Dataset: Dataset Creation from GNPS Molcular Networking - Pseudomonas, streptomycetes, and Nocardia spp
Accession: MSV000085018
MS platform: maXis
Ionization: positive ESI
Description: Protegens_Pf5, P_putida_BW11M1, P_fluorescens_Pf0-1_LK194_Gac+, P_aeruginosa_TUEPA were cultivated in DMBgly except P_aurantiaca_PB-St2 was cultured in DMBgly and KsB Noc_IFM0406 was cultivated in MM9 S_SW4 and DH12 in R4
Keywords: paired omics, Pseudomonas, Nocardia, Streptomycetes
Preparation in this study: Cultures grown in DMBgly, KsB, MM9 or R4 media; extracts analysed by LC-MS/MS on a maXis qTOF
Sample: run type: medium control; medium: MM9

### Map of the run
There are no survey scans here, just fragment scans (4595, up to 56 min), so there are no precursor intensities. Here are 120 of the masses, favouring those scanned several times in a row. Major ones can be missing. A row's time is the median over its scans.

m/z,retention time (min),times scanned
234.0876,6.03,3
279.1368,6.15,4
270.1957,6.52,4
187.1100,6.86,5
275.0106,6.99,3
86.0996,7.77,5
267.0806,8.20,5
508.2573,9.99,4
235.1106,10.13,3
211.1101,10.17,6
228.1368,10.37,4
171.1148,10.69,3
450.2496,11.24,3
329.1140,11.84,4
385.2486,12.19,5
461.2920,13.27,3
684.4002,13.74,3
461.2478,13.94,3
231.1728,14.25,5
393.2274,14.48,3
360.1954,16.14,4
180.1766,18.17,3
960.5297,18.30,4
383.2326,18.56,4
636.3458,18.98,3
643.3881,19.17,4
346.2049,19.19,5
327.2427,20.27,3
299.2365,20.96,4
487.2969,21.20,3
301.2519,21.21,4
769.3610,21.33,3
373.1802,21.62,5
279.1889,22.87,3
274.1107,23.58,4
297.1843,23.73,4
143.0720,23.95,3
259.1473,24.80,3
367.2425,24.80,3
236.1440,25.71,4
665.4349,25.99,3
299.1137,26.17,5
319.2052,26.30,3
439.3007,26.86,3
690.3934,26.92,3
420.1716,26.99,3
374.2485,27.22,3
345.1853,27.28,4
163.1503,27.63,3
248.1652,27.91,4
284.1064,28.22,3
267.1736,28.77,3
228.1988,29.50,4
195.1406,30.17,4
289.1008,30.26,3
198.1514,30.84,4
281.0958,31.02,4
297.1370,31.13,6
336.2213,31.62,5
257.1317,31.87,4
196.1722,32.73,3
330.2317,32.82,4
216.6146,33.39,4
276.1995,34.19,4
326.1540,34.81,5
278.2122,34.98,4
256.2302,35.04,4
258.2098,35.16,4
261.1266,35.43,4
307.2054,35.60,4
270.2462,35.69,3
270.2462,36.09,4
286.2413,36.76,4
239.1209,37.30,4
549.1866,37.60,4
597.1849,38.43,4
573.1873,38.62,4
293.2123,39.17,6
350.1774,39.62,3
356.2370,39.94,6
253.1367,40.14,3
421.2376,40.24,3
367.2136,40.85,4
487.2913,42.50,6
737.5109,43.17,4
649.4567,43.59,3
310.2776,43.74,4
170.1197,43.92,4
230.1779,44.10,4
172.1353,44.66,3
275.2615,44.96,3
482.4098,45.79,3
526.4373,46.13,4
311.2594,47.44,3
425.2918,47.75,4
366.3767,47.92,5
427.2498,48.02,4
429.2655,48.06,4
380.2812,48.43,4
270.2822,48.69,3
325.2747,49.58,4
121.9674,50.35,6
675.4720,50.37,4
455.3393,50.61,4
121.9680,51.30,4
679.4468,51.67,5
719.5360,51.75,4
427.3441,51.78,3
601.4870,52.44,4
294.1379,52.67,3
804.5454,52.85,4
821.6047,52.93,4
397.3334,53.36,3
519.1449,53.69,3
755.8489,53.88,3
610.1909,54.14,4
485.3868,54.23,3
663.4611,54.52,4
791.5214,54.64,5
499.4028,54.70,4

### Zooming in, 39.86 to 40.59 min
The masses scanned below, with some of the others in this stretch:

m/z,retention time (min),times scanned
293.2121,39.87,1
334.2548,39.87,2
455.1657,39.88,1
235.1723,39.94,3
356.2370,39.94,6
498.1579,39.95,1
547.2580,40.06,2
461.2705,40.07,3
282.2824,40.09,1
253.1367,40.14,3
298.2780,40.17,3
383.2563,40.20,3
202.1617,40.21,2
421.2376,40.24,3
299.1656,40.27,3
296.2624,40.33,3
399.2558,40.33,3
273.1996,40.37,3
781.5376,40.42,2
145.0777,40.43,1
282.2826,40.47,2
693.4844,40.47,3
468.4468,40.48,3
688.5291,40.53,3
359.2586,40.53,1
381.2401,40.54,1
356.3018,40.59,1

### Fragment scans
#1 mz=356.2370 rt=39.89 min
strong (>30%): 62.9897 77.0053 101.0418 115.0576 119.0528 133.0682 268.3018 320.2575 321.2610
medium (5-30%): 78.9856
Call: Losses from the precursor: HCl to 320.2575.

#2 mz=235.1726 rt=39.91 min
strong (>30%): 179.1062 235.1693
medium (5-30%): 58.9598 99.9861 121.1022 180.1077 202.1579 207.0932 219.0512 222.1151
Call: Likely formula C15H22O2 ([M+H]+, ion C15H23O2+). This scan alone may not settle the call. Estimated probability 0.70.
Peaks: 121.1022 C9H13+ | 179.1062 C11H15O2+ loss of C4H8 | 235.1693 precursor

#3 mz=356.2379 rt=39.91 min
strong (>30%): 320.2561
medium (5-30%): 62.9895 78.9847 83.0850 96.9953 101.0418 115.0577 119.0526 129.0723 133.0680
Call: Low-mass fragments fit 83.0850 C6H11+.

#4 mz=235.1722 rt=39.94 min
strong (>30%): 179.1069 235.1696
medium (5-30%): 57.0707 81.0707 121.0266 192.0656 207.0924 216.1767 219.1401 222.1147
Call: Likely formula C15H22O2 ([M+H]+, ion C15H23O2+). Estimated probability 0.78.
Peaks: 57.0707 C4H9+ | 81.0707 C6H9+ | 179.1069 C11H15O2+ loss of C4H8 | 235.1696 precursor

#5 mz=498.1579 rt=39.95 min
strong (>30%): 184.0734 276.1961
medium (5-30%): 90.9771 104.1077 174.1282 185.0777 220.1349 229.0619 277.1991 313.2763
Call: Low-mass fragments fit 174.1282 C12H16N+, 104.1077 C5H14NO+.

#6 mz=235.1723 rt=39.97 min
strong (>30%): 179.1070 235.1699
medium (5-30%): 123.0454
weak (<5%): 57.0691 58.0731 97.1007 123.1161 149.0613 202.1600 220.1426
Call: Likely formula C15H22O2 ([M+H]+, ion C15H23O2+). Estimated probability 0.78.
Peaks: 57.0691 C4H9+ | 97.1007 C7H13+ | 123.1161 C9H15+ | 179.1070 C11H15O2+ loss of C4H8 | 235.1699 precursor

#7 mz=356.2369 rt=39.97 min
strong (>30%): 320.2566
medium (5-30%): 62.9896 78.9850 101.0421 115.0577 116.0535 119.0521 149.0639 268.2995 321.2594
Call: Losses from the precursor: HCl to 320.2566.

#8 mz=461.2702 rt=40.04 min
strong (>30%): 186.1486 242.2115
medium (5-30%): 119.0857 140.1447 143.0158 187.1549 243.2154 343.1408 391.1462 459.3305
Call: Low-mass fragments fit 119.0857 C9H11+.

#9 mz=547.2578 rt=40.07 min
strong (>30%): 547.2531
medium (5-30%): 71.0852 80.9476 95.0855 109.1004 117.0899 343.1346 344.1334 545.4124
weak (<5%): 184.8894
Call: Low-mass fragments fit 95.0855 C7H11+, 71.0852 C5H11+.

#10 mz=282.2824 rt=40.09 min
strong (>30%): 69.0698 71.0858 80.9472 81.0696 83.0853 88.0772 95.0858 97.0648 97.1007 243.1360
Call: Likely formula C18H35NO ([M+H]+, ion C18H36NO+). Estimated probability 0.85.
Peaks: 69.0698 C5H9+ | 71.0858 C5H11+ | 81.0696 C6H9+ | 83.0853 C6H11+ | 95.0858 C7H11+ | 97.0648 C6H9O+ | 97.1007 C7H13+

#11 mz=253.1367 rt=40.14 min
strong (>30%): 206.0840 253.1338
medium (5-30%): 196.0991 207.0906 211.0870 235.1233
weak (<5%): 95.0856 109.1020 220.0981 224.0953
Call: Ion formula probably C16H17N2O+. Estimated probability 0.60.
Peaks: 95.0856 C7H11+ | 109.1020 C8H13+ | 196.0991 C13H12N2+• | 206.0840 C14H10N2+• | 211.0870 C13H11N2O+ loss of C3H6 | 224.0953 C14H12N2O+• | 235.1233 C16H15N2+ loss of H2O | 253.1338 precursor

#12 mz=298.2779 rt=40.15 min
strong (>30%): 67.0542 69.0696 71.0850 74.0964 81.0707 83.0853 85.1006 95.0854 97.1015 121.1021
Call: Ion formula probably C18H36NO2+. Estimated probability 0.86.
Peaks: 67.0542 C5H7+ | 69.0696 C5H9+ | 71.0850 C5H11+ | 74.0964 C4H12N+ | 81.0707 C6H9+ | 83.0853 C6H11+ | 85.1006 C6H13+ | 95.0854 C7H11+ | 97.1015 C7H13+ | 121.1021 C9H13+

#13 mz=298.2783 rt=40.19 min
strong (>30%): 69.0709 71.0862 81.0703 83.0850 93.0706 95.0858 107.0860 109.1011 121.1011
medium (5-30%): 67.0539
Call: The ion is C18H36NO2+. Estimated probability 1.00.
Peaks: 67.0539 C5H7+ | 69.0709 C5H9+ | 71.0862 C5H11+ | 81.0703 C6H9+ | 83.0850 C6H11+ | 93.0706 C7H9+ | 95.0858 C7H11+ | 107.0860 C8H11+ | 109.1011 C8H13+ | 121.1011 C9H13+

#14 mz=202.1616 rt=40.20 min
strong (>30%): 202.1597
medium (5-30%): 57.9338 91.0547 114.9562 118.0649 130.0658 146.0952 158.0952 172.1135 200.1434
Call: Ion formula probably C14H20N+. This scan alone may not settle the call.

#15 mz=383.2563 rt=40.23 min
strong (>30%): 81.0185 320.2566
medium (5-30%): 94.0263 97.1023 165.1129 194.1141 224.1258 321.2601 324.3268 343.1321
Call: Unassigned.

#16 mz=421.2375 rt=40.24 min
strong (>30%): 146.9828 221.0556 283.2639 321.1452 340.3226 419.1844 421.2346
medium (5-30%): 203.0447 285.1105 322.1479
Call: [M+Na]+ of C18H39O7P, probably Tri(butoxyethyl)phosphate, CCCCOCCOP(=O)(OCCOCCCC)OCCOCCCC. Estimated probability 0.84. Class: Organic phosphoric acids and derivatives.
Chance of each structure for C18H39O7P [M+Na]+: Tri(butoxyethyl)phosphate, CCCCOCCOP(=O)(OCCOCCCC)OCCOCCCC, p=0.84 | other, p=0.16
Peaks: 146.9828 C2H5NaO4P+ | 203.0447 C6H13NaO4P+ | 221.0556 C6H15NaO5P+ | 285.1105 C10H22O7P+ | 321.1452 C12H27NaO6P+ | 421.2346 precursor

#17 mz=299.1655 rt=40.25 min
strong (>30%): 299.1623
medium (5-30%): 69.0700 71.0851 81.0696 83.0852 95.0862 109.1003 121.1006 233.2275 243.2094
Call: Low-mass fragments fit 95.0862 C7H11+, 83.0852 C6H11+, 81.0696 C6H9+, 71.0851 C5H11+, 69.0700 C5H9+.

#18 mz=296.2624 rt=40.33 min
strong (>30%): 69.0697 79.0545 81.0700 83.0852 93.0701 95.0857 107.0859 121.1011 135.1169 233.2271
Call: The ion is C18H34NO2+. Estimated probability 0.98.
Peaks: 69.0697 C5H9+ | 79.0545 C6H7+ | 81.0700 C6H9+ | 83.0852 C6H11+ | 93.0701 C7H9+ | 95.0857 C7H11+ | 107.0859 C8H11+ | 121.1011 C9H13+ | 135.1169 C10H15+ | 233.2271 C17H29+ loss of CH5NO2

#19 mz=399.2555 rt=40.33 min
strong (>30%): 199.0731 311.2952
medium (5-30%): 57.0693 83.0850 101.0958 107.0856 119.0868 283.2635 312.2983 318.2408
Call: Ion formula probably C18H40O7P+.

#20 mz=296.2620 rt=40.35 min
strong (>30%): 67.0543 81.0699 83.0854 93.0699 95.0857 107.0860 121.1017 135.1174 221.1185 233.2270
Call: The ion is C18H34NO2+. Estimated probability 0.98.
Peaks: 67.0543 C5H7+ | 81.0699 C6H9+ | 83.0854 C6H11+ | 93.0699 C7H9+ | 95.0857 C7H11+ | 107.0860 C8H11+ | 121.1017 C9H13+ | 135.1174 C10H15+ | 233.2270 C17H29+ loss of CH5NO2

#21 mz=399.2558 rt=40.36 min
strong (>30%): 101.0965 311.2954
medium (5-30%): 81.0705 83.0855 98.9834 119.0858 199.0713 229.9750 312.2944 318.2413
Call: Ion formula probably C18H40O7P+. This scan alone may not settle the call.

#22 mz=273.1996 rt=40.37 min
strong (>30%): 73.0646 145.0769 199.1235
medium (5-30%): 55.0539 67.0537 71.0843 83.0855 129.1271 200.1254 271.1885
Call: Low-mass fragments fit 83.0855 C6H11+, 73.0646 C4H9O+, 67.0537 C5H7+, 55.0539 C4H7+.

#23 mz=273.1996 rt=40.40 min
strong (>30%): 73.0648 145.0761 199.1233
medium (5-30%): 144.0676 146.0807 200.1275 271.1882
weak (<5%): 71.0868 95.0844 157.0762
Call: Low-mass fragments fit 73.0648 C4H9O+. Tentative formulas, best first: C17H25N2O+ 0.21.

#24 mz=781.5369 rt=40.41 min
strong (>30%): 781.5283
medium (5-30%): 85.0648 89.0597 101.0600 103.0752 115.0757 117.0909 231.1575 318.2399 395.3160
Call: Low-mass fragments fit 117.0909 C6H13O2+, 115.0757 C6H11O2+, 103.0752 C5H11O2+, 101.0600 C5H9O2+, 89.0597 C4H9O2+, 85.0648 C5H9O+.

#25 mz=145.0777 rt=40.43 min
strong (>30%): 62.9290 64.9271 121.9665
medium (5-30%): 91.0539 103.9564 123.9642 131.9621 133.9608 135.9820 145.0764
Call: Ion formula probably C9H9N2+. This spectrum alone may not be enough to confirm it. Much of the strong signal is not assigned to this ion.

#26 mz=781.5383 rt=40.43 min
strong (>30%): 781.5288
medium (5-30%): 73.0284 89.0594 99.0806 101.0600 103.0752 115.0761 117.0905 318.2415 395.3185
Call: Low-mass fragments fit 115.0761 C6H11O2+, 103.0752 C5H11O2+, 101.0600 C5H9O2+, 99.0806 C6H11O+, 89.0594 C4H9O2+, 73.0284 C3H5O2+.

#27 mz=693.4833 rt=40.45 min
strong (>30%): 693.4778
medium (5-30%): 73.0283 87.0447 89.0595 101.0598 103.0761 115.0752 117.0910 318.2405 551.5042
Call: Low-mass fragments fit 117.0910 C6H13O2+, 115.0752 C6H11O2+, 103.0761 C5H11O2+, 101.0598 C5H9O2+, 89.0595 C4H9O2+, 87.0447 C4H7O2+, 73.0283 C3H5O2+.

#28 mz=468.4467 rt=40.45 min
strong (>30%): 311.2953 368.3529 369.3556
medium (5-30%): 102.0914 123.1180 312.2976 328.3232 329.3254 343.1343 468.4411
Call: Tentatively CCCCCCCCCCCCCCCCCC(=O)OCCN1C(C)(C)CC(O)CC1(C)C or a related isomer (C29H57NO3, [M+H]+). Estimated probability 0.59. Class: Fatty Acyls.
Peaks: 102.0914 C5H12NO+ | 311.2953 C20H39O2+ | 368.3529 C23H46NO2+ | 468.4411 precursor

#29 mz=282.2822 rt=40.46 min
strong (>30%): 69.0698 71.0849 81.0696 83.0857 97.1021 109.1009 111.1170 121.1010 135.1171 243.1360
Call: The ion is C18H36NO+. Estimated probability 0.99.
Peaks: 69.0698 C5H9+ | 71.0849 C5H11+ | 81.0696 C6H9+ | 83.0857 C6H11+ | 97.1021 C7H13+ | 109.1009 C8H13+ | 111.1170 C8H15+ | 121.1010 C9H13+ | 135.1171 C10H15+

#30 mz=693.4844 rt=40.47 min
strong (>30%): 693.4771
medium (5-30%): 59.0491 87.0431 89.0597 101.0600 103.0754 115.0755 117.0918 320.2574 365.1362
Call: Ion formula probably C34H70NaO12+. This ion alone may not settle the call. Estimated probability 0.61.
Peaks: 59.0491 C3H7O+ | 89.0597 C4H9O2+ | 101.0600 C5H9O2+ | 103.0754 C5H11O2+ | 115.0755 C6H11O2+ | 117.0918 C6H13O2+ | 693.4771 precursor

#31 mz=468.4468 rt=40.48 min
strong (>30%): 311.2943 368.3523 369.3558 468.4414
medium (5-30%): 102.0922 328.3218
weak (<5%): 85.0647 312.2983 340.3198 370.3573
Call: Tentatively CCCCCCCCCCCCCCCCCC(=O)OCCN1C(C)(C)CC(O)CC1(C)C or a related isomer (C29H57NO3, [M+H]+). Estimated probability 0.60. Class: Fatty Acyls.
Peaks: 85.0647 C5H9O+ | 102.0922 C5H12NO+ | 311.2943 C20H39O2+ | 328.3218 C20H42NO2+ | 368.3523 C23H46NO2+ | 468.4414 precursor

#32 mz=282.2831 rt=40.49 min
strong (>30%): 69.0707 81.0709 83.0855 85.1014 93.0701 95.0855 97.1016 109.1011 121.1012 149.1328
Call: The ion is C18H36NO+. This scan alone may not settle the call. Estimated probability 0.95.
Peaks: 69.0707 C5H9+ | 81.0709 C6H9+ | 83.0855 C6H11+ | 85.1014 C6H13+ | 93.0701 C7H9+ | 95.0855 C7H11+ | 97.1016 C7H13+ | 109.1011 C8H13+ | 121.1012 C9H13+ | 149.1328 C11H17+

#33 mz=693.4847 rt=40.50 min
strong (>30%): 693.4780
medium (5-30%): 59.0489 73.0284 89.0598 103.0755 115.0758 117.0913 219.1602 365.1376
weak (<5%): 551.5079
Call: Ion formula probably C34H70NaO12+. This ion alone may not settle the call. Estimated probability 0.64.
Peaks: 59.0489 C3H7O+ | 73.0284 C3H5O2+ | 89.0598 C4H9O2+ | 103.0755 C5H11O2+ | 115.0758 C6H11O2+ | 117.0913 C6H13O2+ | 219.1602 C11H23O4+ | 693.4780 precursor

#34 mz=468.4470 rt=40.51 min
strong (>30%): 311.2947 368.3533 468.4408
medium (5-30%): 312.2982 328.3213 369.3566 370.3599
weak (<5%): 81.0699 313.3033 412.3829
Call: Tentatively CCCCCCCCCCCCCCCCCC(=O)OCCN1C(C)(C)CC(O)CC1(C)C or a related isomer (C29H57NO3, [M+H]+). Estimated probability 0.61. Class: Fatty Acyls.
Peaks: 311.2947 C20H39O2+ | 328.3213 C20H42NO2+ | 368.3533 C23H46NO2+ | 468.4408 precursor

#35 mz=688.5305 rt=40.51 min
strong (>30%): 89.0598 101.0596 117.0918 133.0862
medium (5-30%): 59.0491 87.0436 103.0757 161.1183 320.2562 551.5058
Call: Ion formula probably C34H74NO12+. This scan alone may not settle the call. Estimated probability 0.72.
Chance of each structure for C34H70O12 [M+NH4]+: CCCCCCCCCCCCOCCOCCOCCOCCOCCOCCOCCOCCOCCOCCOCCO, p=0.13 | other, p=0.87
Peaks: 59.0491 C3H7O+ | 87.0436 C4H7O2+ | 89.0598 C4H9O2+ | 101.0596 C5H9O2+ | 103.0757 C5H11O2+ | 117.0918 C6H13O2+ | 133.0862 C6H13O3+ | 161.1183 C8H17O3+

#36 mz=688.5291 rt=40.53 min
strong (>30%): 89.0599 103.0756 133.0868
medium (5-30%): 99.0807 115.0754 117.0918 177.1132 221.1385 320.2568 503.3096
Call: Ion formula probably C34H74NO12+. This scan alone may not settle the call. Estimated probability 0.73.
Chance of each structure for C34H70O12 [M+NH4]+: CCCCCCCCCCCCOCCOCCOCCOCCOCCOCCOCCOCCOCCOCCOCCO, p=0.13 | other, p=0.87
Peaks: 89.0599 C4H9O2+ | 99.0807 C6H11O+ | 103.0756 C5H11O2+ | 115.0754 C6H11O2+ | 117.0918 C6H13O2+ | 133.0868 C6H13O3+ | 177.1132 C8H17O4+ | 221.1385 C10H21O5+

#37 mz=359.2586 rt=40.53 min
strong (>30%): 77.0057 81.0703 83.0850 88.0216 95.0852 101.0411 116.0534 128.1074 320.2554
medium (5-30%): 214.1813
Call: Low-mass fragments fit 128.1074 C7H14NO+, 95.0852 C7H11+, 83.0850 C6H11+, 81.0703 C6H9+.

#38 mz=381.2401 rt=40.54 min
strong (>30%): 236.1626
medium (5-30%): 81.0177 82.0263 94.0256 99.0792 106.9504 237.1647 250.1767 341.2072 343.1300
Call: No annotation.

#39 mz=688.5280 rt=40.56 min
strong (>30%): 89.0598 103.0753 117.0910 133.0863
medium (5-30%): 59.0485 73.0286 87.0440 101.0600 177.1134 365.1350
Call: Likely formula C34H70O12 ([M+NH4]+, ion C34H74NO12+). Estimated probability 0.75. Class: Organooxygen compounds.
Chance of each structure for C34H70O12 [M+NH4]+: CCCCCCCCCCCCOCCOCCOCCOCCOCCOCCOCCOCCOCCOCCOCCO, p=0.21 | CCCCCCCCCOCCOCCOCCOCCOCCOCCOCCOCCOCCOCCOCCOCCC, p=0.04 | other, p=0.75
Peaks: 59.0485 C3H7O+ | 73.0286 C3H5O2+ | 87.0440 C4H7O2+ | 89.0598 C4H9O2+ | 101.0600 C5H9O2+ | 103.0753 C5H11O2+ | 117.0910 C6H13O2+ | 133.0863 C6H13O3+

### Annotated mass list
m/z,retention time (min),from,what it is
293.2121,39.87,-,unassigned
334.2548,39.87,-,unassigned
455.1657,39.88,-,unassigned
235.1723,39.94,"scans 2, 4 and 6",probably C15H22O2 [M+H]+
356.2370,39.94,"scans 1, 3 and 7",unassigned
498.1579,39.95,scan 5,unassigned
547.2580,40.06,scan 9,unassigned
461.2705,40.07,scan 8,unassigned
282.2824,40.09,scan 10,probably C18H35NO [M+H]+
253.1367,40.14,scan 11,tentatively C16H17N2O+
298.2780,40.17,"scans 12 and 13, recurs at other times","tentatively C18H36NO2+ (perhaps background, or a peak's tail)"
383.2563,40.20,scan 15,unassigned
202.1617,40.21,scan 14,tentatively C14H20N+
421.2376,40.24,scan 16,"likely Tri(butoxyethyl)phosphate, C18H39O7P [M+Na]+, usually a lab contaminant"
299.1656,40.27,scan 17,unassigned
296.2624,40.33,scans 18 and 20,C18H34NO2+
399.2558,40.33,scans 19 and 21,tentatively C18H40O7P+
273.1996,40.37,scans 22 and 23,unassigned
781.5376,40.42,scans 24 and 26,unassigned
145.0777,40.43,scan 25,tentatively C9H9N2+ (the spectrum may be mixed)
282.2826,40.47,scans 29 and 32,C18H36NO+
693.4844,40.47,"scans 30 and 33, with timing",probably [M+Na]+ of the molecule that gives 688.5291 (C34H70O12)
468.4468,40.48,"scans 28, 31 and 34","tentatively CCCCCCCCCCCCCCCCCC(=O)OCCN1C(C)(C)CC(O)CC1(C)C or an isomer, C29H57NO3 [M+H]+, usually a lab contaminant"
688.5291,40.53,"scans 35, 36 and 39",probably C34H70O12 [M+NH4]+
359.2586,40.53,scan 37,unassigned
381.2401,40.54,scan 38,unassigned
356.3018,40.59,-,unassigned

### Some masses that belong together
- At 40.53 min, 2 masses probably come from one molecule, C34H70O12: 688.5291 [M+NH4]+ and 693.4844 [M+Na]+.